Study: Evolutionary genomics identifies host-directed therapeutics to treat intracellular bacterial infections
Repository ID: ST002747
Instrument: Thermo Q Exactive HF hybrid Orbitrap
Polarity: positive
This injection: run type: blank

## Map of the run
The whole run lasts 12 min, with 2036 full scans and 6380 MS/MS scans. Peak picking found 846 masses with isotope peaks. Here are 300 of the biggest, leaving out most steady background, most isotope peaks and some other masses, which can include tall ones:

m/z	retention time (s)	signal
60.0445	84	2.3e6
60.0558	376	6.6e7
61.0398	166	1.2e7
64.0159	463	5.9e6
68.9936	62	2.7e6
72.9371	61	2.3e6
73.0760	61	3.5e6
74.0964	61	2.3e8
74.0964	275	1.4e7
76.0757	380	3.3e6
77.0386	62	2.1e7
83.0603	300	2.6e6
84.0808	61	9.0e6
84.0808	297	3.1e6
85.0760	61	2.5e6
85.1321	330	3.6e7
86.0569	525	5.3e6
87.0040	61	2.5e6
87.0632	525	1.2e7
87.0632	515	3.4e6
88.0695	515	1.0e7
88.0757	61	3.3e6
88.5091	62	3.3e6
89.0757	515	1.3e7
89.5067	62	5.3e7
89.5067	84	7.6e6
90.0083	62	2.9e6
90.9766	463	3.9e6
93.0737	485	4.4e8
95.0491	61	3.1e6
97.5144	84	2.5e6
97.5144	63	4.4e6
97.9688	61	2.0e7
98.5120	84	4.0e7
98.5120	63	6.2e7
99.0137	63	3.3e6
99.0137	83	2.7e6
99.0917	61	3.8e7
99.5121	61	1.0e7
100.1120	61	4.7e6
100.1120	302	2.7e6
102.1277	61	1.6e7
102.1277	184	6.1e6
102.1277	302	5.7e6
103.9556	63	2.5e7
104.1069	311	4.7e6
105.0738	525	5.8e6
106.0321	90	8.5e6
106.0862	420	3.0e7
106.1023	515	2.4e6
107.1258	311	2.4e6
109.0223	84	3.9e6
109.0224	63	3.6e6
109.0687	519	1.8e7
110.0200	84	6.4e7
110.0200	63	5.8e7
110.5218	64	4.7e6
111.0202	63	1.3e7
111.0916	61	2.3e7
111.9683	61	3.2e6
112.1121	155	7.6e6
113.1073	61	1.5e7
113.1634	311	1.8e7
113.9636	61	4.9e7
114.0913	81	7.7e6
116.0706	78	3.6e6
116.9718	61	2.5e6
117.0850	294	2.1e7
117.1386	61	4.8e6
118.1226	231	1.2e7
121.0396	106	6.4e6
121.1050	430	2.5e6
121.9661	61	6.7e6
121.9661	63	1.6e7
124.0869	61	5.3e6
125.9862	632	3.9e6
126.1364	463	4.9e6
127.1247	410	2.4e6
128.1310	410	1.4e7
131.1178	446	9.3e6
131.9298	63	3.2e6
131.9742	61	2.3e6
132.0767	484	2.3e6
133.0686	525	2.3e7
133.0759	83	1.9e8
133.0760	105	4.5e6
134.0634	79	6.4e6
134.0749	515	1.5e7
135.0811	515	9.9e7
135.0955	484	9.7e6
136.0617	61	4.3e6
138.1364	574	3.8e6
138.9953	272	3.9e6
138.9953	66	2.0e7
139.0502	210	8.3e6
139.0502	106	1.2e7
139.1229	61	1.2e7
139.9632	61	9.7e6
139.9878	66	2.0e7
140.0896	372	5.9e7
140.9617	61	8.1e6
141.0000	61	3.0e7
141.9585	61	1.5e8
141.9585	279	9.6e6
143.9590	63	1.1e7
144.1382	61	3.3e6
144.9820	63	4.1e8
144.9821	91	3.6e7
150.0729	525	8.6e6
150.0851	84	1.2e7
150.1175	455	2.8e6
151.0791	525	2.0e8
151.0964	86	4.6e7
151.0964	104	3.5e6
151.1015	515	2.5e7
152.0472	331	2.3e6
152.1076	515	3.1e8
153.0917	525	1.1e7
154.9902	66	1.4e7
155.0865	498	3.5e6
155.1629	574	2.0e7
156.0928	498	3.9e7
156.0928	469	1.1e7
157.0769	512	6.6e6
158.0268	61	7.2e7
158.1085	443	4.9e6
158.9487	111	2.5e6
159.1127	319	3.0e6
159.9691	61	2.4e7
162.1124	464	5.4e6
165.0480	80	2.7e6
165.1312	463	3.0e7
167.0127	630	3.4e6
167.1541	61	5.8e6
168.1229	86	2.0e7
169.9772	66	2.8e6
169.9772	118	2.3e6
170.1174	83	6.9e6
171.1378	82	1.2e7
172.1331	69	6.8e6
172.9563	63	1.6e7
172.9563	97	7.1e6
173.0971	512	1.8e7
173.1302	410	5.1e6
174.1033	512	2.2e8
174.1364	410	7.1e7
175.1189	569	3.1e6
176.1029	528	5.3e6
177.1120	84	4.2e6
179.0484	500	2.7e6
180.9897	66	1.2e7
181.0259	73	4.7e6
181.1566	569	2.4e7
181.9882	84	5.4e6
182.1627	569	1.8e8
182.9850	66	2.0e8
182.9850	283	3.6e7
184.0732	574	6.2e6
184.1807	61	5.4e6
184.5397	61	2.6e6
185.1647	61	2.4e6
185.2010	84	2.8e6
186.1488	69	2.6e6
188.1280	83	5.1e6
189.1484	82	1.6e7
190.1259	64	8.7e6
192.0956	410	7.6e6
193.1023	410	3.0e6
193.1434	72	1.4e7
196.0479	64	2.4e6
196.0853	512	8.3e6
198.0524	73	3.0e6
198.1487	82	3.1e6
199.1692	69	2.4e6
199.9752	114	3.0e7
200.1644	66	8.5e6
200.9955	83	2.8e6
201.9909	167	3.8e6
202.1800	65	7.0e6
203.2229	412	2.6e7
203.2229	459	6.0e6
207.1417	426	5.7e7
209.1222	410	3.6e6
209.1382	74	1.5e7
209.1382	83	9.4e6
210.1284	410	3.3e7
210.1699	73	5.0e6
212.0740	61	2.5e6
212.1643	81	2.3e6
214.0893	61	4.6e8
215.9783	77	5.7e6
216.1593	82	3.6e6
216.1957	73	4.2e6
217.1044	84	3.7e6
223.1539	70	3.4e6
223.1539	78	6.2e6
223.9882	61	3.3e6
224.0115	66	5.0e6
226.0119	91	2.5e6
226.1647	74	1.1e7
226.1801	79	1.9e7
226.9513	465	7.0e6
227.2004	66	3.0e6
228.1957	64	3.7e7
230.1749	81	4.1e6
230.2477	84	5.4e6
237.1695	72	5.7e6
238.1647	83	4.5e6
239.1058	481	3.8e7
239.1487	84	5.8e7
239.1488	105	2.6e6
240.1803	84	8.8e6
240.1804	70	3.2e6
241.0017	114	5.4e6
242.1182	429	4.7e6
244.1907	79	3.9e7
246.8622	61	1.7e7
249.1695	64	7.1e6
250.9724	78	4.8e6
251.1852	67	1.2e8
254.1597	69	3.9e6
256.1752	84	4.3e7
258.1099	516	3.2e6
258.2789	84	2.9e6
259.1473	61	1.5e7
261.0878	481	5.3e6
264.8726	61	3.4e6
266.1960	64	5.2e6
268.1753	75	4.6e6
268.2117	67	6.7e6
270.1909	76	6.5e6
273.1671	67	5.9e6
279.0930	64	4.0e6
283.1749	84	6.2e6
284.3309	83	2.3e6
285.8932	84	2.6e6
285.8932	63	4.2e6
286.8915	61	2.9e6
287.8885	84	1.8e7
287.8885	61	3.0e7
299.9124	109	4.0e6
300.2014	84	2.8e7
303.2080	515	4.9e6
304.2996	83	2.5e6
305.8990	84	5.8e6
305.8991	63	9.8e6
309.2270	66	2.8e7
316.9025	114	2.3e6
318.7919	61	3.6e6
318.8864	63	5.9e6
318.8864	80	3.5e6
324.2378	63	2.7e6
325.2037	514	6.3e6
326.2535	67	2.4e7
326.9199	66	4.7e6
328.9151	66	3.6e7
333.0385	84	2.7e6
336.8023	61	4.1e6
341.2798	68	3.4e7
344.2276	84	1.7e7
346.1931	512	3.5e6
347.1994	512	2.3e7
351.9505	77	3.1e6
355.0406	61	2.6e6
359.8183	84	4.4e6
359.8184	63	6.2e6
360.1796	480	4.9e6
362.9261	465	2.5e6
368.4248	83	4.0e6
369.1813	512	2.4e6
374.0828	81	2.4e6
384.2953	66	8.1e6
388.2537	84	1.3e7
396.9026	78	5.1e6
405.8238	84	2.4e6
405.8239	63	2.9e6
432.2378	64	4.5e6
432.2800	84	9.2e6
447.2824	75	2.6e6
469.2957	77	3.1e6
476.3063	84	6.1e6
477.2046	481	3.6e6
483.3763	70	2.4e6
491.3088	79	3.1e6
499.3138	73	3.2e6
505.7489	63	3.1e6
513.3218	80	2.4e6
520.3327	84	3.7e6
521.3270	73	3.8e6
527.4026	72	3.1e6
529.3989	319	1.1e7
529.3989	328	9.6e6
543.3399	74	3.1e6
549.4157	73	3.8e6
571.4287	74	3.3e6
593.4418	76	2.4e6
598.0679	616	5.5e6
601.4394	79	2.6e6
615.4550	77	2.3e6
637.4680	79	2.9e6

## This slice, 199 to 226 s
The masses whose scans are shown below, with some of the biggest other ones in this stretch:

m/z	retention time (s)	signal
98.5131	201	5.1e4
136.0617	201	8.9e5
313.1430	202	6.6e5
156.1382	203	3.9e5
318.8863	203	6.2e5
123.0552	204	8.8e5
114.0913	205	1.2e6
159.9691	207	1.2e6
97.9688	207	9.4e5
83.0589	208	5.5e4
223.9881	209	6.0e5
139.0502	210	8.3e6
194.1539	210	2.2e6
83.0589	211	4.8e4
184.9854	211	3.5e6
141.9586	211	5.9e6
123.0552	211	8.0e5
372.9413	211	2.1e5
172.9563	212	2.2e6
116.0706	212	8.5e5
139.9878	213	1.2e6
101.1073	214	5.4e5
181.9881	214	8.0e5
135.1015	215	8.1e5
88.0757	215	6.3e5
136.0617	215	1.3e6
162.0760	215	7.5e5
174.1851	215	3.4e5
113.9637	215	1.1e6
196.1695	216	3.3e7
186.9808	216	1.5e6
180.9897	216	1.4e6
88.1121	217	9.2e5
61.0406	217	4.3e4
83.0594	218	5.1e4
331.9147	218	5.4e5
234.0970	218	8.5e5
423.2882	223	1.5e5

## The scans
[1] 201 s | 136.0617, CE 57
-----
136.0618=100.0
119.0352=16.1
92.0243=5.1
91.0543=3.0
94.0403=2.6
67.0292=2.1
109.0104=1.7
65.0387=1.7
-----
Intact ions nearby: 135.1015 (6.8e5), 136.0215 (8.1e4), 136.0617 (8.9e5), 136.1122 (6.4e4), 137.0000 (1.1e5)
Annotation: The ion is C5H6N5+. Class: Imidazopyrimidines.
Peak assignments:
  67.0292 C3H3N2+ (loss of C2H3N3)
  92.0243 C4H2N3+ (loss of CH4N2)
  94.0403 C4H4N3+ (loss of CH2N2)
  119.0352 C5H3N4+ (loss of NH3)
  136.0618 precursor

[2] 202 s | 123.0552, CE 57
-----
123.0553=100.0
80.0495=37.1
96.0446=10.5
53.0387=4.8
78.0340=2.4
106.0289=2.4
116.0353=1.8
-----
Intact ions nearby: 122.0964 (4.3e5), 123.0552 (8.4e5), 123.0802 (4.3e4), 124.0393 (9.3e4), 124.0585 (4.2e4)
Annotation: Level 2: Nicotinamide | C6H6N2O | [M+H]+ | NC(=O)c1cccnc1.
Peak assignments:
  53.0387 C4H5+ (loss of C2H2N2O)
  78.0340 C5H4N+ (loss of CH3NO)
  80.0495 C5H6N+ (loss of HNCO)
  96.0446 C5H6NO+ (loss of HCN)
  106.0289 C6H4NO+ (loss of NH3)
  123.0553 precursor

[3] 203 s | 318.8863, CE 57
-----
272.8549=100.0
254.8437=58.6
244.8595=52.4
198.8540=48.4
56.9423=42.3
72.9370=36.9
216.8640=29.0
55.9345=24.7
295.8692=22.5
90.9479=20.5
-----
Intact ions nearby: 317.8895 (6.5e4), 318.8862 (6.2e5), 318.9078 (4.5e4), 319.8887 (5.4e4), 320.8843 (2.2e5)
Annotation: Reads as inorganic or metal-containing ion.

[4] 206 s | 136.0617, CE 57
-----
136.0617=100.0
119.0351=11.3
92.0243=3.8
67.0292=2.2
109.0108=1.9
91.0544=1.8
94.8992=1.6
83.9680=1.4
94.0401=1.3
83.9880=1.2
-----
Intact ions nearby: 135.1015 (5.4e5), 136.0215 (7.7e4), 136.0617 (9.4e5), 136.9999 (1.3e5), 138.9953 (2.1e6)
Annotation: The ion is C5H6N5+. Class: Imidazopyrimidines.
Peak assignments:
  67.0292 C3H3N2+ (loss of C2H3N3)
  92.0243 C4H2N3+ (loss of CH4N2)
  94.0401 C4H4N3+ (loss of CH2N2)
  119.0351 C5H3N4+ (loss of NH3)
  136.0617 precursor

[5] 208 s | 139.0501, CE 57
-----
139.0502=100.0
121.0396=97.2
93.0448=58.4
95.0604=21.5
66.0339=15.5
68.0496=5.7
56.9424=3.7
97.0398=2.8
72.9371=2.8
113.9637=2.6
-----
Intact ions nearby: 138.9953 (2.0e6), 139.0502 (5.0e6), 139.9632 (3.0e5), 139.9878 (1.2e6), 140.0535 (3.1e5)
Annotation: Putatively Urocanic acid (C6H6N2O2, [M+H]+): O=C(O)C=Cc1cnc[nH]1. Compound class: Organoheterocyclic compounds / Azoles.
Peak assignments:
  66.0339 C4H4N+ (loss of C2H3NO2)
  68.0496 C4H6N+ (loss of C2HNO2)
  93.0448 C5H5N2+ (loss of CH2O2)
  95.0604 C5H7N2+ (loss of CO2)
  97.0398 C4H5N2O+ (loss of C2H2O)
  121.0396 C6H5N2O+ (loss of H2O)
  139.0502 precursor

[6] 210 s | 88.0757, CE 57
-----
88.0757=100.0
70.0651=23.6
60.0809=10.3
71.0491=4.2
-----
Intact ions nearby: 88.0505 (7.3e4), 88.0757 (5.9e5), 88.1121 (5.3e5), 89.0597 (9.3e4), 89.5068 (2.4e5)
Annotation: C4H10NO+; most likely C4H9NO as [M+H]+. No structure assigned.
Peak assignments:
  60.0809 C3H10N+ (loss of CO)
  70.0651 C4H8N+ (loss of H2O)
  71.0491 C4H7O+ (loss of NH3)
  88.0757 precursor

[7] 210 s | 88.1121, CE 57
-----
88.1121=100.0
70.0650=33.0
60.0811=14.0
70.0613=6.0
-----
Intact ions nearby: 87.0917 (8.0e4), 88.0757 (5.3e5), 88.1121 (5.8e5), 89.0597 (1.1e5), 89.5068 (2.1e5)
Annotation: The ion is C5H14N+. A better scan would help confirm this. The spectrum may be mixed.

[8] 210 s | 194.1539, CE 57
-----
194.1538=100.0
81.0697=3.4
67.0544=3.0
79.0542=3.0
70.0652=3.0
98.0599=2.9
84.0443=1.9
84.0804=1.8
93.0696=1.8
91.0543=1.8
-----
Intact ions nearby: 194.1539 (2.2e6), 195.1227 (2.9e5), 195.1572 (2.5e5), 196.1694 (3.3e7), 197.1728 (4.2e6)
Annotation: C12H20NO+; most likely C12H19NO as [M+H]+. No structure assigned.
Peak assignments:
  67.0544 C5H7+
  70.0652 C4H8N+
  79.0542 C6H7+
  81.0697 C6H9+
  84.0443 C4H6NO+
  84.0804 C5H10N+
  91.0543 C7H7+
  93.0696 C7H9+
  98.0599 C5H8NO+ (loss of C7H12)
  194.1538 precursor
Possible structures for C12H19NO [M+H]+ (probability):
  15% 1-azatricyclo[7.3.1.05,13]tridecan-2-one, O=C1CCC2CCCC3CCCN1C32
  6% 4-methyl-9-azatricyclo[7.3.0.03,5]dodecan-8-one, CC1C2CCC(=O)N3CCCC3CC12
  5% C=CCC1CCCC(=O)N2CCCC12
  74% none of these

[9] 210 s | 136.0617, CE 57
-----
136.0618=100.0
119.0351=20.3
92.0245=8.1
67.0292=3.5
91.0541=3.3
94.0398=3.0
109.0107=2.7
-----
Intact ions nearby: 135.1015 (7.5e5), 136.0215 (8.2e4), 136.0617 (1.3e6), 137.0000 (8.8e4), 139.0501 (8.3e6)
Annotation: The ion is C5H6N5+.
Peak assignments:
  67.0292 C3H3N2+ (loss of C2H3N3)
  92.0245 C4H2N3+ (loss of CH4N2)
  94.0398 C4H4N3+ (loss of CH2N2)
  119.0351 C5H3N4+ (loss of NH3)
  136.0618 precursor

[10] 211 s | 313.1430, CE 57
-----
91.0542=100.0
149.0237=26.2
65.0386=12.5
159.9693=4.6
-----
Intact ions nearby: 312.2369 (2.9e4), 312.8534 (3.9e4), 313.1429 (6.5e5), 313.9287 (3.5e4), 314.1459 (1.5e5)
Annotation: [M+H]+ of C19H20O4; probably Benzyl butyl phthalate, CCCCOC(=O)c1ccccc1C(=O)OCc1ccccc1 or a near isomer. Class: Benzene and substituted derivatives.
Peak assignments:
  65.0386 C5H5+
  91.0542 C7H7+
  149.0237 C8H5O3+

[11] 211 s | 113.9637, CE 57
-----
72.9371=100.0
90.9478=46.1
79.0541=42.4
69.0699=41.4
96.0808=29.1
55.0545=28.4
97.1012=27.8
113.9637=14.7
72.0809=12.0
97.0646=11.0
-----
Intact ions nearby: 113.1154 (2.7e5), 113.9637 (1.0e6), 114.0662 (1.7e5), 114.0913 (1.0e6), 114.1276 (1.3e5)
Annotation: Likely iron adduct ion: FeC2H4NO+. The spectrum may be mixed.

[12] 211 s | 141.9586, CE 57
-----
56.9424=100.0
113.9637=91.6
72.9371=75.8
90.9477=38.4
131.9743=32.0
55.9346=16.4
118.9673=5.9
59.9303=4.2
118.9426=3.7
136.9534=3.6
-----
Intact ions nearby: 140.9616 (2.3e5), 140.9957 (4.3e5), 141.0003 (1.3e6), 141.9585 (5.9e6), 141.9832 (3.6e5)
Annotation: Reads as inorganic or metal-containing ion.

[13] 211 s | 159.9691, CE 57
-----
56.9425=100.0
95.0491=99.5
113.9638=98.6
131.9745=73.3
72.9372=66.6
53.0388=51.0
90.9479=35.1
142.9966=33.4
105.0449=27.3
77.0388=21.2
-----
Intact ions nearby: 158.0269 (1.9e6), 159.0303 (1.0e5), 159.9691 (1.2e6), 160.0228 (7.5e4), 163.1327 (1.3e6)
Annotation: Likely iron adduct ion: FeC3H6NO3+.

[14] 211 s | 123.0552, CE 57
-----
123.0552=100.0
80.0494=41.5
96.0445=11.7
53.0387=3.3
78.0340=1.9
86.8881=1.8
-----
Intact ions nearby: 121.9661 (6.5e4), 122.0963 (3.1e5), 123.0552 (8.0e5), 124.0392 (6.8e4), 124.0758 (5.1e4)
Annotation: Likely Nicotinamide, NC(=O)c1cccnc1 (C6H6N2O, [M+H]+). Class: Pyridines and derivatives.
Peak assignments:
  53.0387 C4H5+ (loss of C2H2N2O)
  78.0340 C5H4N+ (loss of CH3NO)
  80.0494 C5H6N+ (loss of HNCO)
  96.0445 C5H6NO+ (loss of HCN)
  123.0552 precursor
Possible structures for C6H6N2O [M+H]+ (probability):
  88% Nicotinamide, NC(=O)c1cccnc1
  12% none of these

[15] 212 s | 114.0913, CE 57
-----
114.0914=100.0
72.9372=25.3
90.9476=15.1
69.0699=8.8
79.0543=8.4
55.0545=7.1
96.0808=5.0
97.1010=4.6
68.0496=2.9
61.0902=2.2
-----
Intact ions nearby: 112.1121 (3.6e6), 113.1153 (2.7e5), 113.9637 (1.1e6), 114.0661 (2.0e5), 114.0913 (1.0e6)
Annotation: The ion is C6H12NO+. The spectrum may be mixed.

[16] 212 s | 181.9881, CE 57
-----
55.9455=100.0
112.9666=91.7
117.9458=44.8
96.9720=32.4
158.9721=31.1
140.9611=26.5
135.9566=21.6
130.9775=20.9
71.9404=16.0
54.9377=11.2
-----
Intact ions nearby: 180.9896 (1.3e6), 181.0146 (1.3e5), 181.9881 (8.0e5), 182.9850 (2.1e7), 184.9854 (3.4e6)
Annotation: Reads as inorganic or metal-containing ion.

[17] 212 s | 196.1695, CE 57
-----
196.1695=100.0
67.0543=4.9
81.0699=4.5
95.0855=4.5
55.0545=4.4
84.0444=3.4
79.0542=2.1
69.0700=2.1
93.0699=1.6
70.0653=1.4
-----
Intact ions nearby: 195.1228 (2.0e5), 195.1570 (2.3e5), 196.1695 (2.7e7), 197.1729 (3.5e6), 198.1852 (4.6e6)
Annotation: C12H22NO+; most likely C12H21NO as [M+H]+. No structure assigned.
Peak assignments:
  55.0545 C4H7+
  67.0543 C5H7+
  69.0700 C5H9+
  70.0653 C4H8N+
  79.0542 C6H7+
  81.0699 C6H9+
  84.0444 C4H6NO+
  93.0699 C7H9+
  95.0855 C7H11+
  196.1695 precursor
Possible structures for C12H21NO [M+H]+ (probability):
  17% 5-[(E)-oct-1-enyl]pyrrolidin-2-one, CCCCCCC=CC1CCC(=O)N1
  83% none of these

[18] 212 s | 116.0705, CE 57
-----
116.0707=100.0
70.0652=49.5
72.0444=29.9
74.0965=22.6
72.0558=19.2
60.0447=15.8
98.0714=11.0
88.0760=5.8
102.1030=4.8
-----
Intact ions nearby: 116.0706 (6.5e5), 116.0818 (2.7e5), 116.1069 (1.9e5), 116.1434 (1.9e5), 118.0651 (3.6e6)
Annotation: [M+H]+ of C5H9NO2; a weak lead is Proline, O=C(O)C1CCCN1 or something close to it. The spectrum may be mixed.
Peak assignments:
  60.0447 C2H6NO+ (loss of C3H4O)
  70.0652 C4H8N+ (loss of CH2O2)
  72.0444 C3H6NO+ (loss of C2H4O)
  88.0760 C4H10NO+ (loss of CO)
  116.0707 precursor
Possible structures for C5H9NO2 [M+H]+ (probability):
  37% Proline, O=C(O)C1CCCN1
  63% none of these

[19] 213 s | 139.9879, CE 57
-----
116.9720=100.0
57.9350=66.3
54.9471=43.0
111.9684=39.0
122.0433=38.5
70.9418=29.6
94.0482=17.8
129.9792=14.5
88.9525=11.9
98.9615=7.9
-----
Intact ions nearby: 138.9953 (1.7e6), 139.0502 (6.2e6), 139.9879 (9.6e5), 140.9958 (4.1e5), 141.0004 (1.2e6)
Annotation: Reads as inorganic or metal-containing ion.

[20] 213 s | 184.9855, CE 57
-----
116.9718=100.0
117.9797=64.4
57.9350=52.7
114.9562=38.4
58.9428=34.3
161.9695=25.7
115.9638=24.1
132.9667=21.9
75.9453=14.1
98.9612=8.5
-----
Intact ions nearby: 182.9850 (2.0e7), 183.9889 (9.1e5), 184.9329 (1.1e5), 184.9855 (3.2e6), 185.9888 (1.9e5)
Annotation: Reads as inorganic or metal-containing ion.

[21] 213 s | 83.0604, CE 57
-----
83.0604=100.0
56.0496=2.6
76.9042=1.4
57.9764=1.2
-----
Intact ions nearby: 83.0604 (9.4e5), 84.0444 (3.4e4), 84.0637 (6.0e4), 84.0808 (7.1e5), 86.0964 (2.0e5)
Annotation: C4H7N2+; most likely C4H6N2 as [M+H]+. No structure assigned.

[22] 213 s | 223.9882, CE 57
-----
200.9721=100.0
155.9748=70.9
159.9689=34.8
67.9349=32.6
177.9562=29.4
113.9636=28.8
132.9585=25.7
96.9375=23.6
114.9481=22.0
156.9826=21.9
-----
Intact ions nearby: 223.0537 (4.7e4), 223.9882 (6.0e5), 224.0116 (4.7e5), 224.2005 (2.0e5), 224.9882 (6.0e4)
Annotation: Reads as inorganic or metal-containing ion. The spectrum may be mixed.

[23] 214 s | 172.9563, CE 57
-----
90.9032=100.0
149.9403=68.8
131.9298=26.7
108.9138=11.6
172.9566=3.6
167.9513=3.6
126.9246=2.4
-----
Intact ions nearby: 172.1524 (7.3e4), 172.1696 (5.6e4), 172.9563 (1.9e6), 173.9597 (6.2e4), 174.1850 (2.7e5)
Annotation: Reads as inorganic or metal-containing ion.

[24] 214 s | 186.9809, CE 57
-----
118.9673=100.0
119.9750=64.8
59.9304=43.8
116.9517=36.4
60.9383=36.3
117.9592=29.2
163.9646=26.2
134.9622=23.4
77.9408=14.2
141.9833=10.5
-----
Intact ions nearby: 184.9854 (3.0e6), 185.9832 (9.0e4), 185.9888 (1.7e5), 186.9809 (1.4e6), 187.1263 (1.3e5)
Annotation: Reads as inorganic or metal-containing ion.

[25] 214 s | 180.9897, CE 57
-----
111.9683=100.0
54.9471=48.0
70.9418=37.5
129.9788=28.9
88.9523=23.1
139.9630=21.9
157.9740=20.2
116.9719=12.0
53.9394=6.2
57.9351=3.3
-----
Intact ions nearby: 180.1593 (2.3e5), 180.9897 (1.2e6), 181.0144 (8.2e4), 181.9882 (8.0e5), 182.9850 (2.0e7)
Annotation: Reads as inorganic or metal-containing ion.

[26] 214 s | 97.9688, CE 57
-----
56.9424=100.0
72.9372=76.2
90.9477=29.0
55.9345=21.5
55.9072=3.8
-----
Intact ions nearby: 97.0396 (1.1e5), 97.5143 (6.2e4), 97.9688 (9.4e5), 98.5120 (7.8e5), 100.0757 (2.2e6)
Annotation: Reads as inorganic or metal-containing ion.

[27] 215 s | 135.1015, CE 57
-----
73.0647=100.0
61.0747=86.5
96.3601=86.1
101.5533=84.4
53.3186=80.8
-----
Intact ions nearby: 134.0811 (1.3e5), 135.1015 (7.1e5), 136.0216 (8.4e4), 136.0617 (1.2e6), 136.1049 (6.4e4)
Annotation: The ion is C6H15O3+. A better scan would help confirm this. Much of the strong signal is not assigned to this ion.

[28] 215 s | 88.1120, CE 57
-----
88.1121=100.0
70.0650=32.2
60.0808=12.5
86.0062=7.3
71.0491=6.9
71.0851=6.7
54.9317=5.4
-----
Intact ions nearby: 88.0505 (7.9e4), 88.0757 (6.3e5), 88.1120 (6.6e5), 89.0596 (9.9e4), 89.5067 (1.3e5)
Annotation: Tentative composition C5H14N+. A better scan would help confirm this. The spectrum may be mixed.

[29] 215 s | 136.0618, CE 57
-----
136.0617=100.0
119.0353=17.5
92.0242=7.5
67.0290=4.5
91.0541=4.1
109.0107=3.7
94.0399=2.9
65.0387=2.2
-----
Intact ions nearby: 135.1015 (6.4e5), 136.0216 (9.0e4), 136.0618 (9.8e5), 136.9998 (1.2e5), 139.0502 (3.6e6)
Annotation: The ion is C5H6N5+. Class: Imidazopyrimidines.
Peak assignments:
  67.0290 C3H3N2+ (loss of C2H3N3)
  92.0242 C4H2N3+ (loss of CH4N2)
  94.0399 C4H4N3+ (loss of CH2N2)
  119.0353 C5H3N4+ (loss of NH3)
  136.0617 precursor

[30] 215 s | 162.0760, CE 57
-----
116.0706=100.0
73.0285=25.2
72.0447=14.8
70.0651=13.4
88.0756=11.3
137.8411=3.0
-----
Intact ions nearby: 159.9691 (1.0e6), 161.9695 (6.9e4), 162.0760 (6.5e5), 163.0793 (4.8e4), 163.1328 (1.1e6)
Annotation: C6H12NO4+; most likely C6H11NO4 as [M+H]+. No structure assigned. Class: Carboxylic acids and derivatives.
Peak assignments:
  70.0651 C4H8N+ (loss of C2H4O4)
  72.0447 C3H6NO+ (loss of C3H6O3)
  73.0285 C3H5O2+ (loss of C3H7NO2)
  88.0756 C4H10NO+ (loss of C2H2O3)
  116.0706 C5H10NO2+ (loss of CH2O2)

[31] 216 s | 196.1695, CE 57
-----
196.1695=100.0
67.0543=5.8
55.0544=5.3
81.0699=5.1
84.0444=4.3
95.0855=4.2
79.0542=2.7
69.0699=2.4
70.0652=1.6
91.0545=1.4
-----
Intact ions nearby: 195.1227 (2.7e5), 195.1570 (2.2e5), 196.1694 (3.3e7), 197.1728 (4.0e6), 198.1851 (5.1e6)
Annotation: C12H22NO+; most likely C12H21NO as [M+H]+. No structure assigned.
Peak assignments:
  55.0544 C4H7+
  67.0543 C5H7+
  69.0699 C5H9+
  70.0652 C4H8N+
  79.0542 C6H7+
  81.0699 C6H9+
  84.0444 C4H6NO+
  91.0545 C7H7+
  95.0855 C7H11+
  196.1695 precursor
Possible structures for C12H21NO [M+H]+ (probability):
  16% 5-[(E)-oct-1-enyl]pyrrolidin-2-one, CCCCCCC=CC1CCC(=O)N1
  84% none of these

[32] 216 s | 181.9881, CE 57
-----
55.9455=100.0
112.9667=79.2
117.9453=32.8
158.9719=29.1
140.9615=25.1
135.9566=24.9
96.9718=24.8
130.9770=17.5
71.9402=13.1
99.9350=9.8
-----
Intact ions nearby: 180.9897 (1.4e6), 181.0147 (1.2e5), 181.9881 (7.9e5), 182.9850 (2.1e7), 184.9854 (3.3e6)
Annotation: Reads as inorganic or metal-containing ion.

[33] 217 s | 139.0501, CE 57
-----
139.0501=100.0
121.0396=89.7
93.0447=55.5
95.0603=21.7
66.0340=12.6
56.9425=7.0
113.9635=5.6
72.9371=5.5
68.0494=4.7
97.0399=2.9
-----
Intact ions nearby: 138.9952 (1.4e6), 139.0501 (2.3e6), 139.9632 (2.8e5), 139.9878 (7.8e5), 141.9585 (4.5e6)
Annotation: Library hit: Urocanic acid; C6H6N2O2; [M+H]+; OC(=O)C=Cc1cnc[nH]1.
Peak assignments:
  66.0340 C4H4N+ (loss of C2H3NO2)
  68.0494 C4H6N+ (loss of C2HNO2)
  93.0447 C5H5N2+ (loss of CH2O2)
  95.0603 C5H7N2+ (loss of CO2)
  97.0399 C4H5N2O+ (loss of C2H2O)
  121.0396 C6H5N2O+ (loss of H2O)
  139.0501 precursor

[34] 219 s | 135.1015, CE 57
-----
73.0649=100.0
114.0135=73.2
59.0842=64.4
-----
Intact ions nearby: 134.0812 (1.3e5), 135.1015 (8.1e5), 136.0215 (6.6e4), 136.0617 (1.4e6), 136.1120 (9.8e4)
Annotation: C6H15O3+; most likely C6H14O3 as [M+H]+. No structure assigned.

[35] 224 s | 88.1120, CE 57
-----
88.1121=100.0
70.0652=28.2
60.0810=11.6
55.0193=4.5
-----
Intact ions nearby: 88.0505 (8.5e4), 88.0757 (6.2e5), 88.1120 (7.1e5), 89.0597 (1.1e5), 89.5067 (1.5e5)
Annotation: C5H14N+; most likely C5H13N as [M+H]+. No structure assigned. The spectrum may be mixed.

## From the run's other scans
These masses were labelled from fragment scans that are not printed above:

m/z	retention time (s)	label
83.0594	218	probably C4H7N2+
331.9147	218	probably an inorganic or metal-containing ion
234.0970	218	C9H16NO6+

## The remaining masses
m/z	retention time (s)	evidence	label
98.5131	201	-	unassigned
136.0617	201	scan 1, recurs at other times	C5H6N5+ (perhaps background, or a peak's tail)
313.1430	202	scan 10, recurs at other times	likely Benzyl butyl phthalate or an isomer, C19H20O4 [M+H]+, usually a lab contaminant (perhaps background, or a peak's tail)
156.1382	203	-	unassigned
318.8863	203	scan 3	probably an inorganic or metal-containing ion
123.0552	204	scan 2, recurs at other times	putatively Nicotinamide, C6H6N2O [M+H]+ (perhaps background, or a peak's tail)
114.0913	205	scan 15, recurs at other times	probably C6H12NO+ (the spectrum may be mixed) (perhaps background, or a peak's tail)
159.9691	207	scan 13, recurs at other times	probably an iron adduct ion (perhaps background, or a peak's tail)
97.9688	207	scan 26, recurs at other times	probably an inorganic or metal-containing ion (perhaps background, or a peak's tail)
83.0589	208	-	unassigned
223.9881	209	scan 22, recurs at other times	probably an inorganic or metal-containing ion (perhaps background, or a peak's tail)
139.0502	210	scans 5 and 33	putatively Urocanic acid, C6H6N2O2 [M+H]+
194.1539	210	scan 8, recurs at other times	probably C12H19NO [M+H]+ (perhaps background, or a peak's tail)
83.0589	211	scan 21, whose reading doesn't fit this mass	unassigned
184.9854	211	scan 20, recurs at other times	probably an inorganic or metal-containing ion (perhaps background, or a peak's tail)
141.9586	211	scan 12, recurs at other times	probably an inorganic or metal-containing ion (perhaps background, or a peak's tail)
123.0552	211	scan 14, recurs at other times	likely Nicotinamide, C6H6N2O [M+H]+ (perhaps background, or a peak's tail)
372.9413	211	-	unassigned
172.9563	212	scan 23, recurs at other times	probably an inorganic or metal-containing ion (perhaps background, or a peak's tail)
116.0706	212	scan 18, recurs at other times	tentatively Proline or an isomer, C5H9NO2 [M+H]+ (the spectrum may be mixed) (perhaps background, or a peak's tail)
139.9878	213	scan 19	probably an inorganic or metal-containing ion
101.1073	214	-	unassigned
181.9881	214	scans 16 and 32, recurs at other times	probably an inorganic or metal-containing ion (perhaps background, or a peak's tail)
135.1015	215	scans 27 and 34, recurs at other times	probably C6H14O3 [M+H]+ (perhaps background, or a peak's tail)
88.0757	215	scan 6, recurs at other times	probably C4H9NO [M+H]+ (perhaps background, or a peak's tail)
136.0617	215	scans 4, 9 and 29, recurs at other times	C5H6N5+ (perhaps background, or a peak's tail)
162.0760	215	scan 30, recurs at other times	probably C6H11NO4 [M+H]+ (perhaps background, or a peak's tail)
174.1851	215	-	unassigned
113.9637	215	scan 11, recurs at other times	probably an iron adduct ion (perhaps background, or a peak's tail)
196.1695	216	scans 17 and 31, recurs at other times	probably C12H21NO [M+H]+ (perhaps background, or a peak's tail)
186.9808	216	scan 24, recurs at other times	probably an inorganic or metal-containing ion (perhaps background, or a peak's tail)
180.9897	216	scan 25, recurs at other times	probably an inorganic or metal-containing ion (perhaps background, or a peak's tail)
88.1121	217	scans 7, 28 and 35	probably C5H13N [M+H]+ (the spectrum may be mixed)
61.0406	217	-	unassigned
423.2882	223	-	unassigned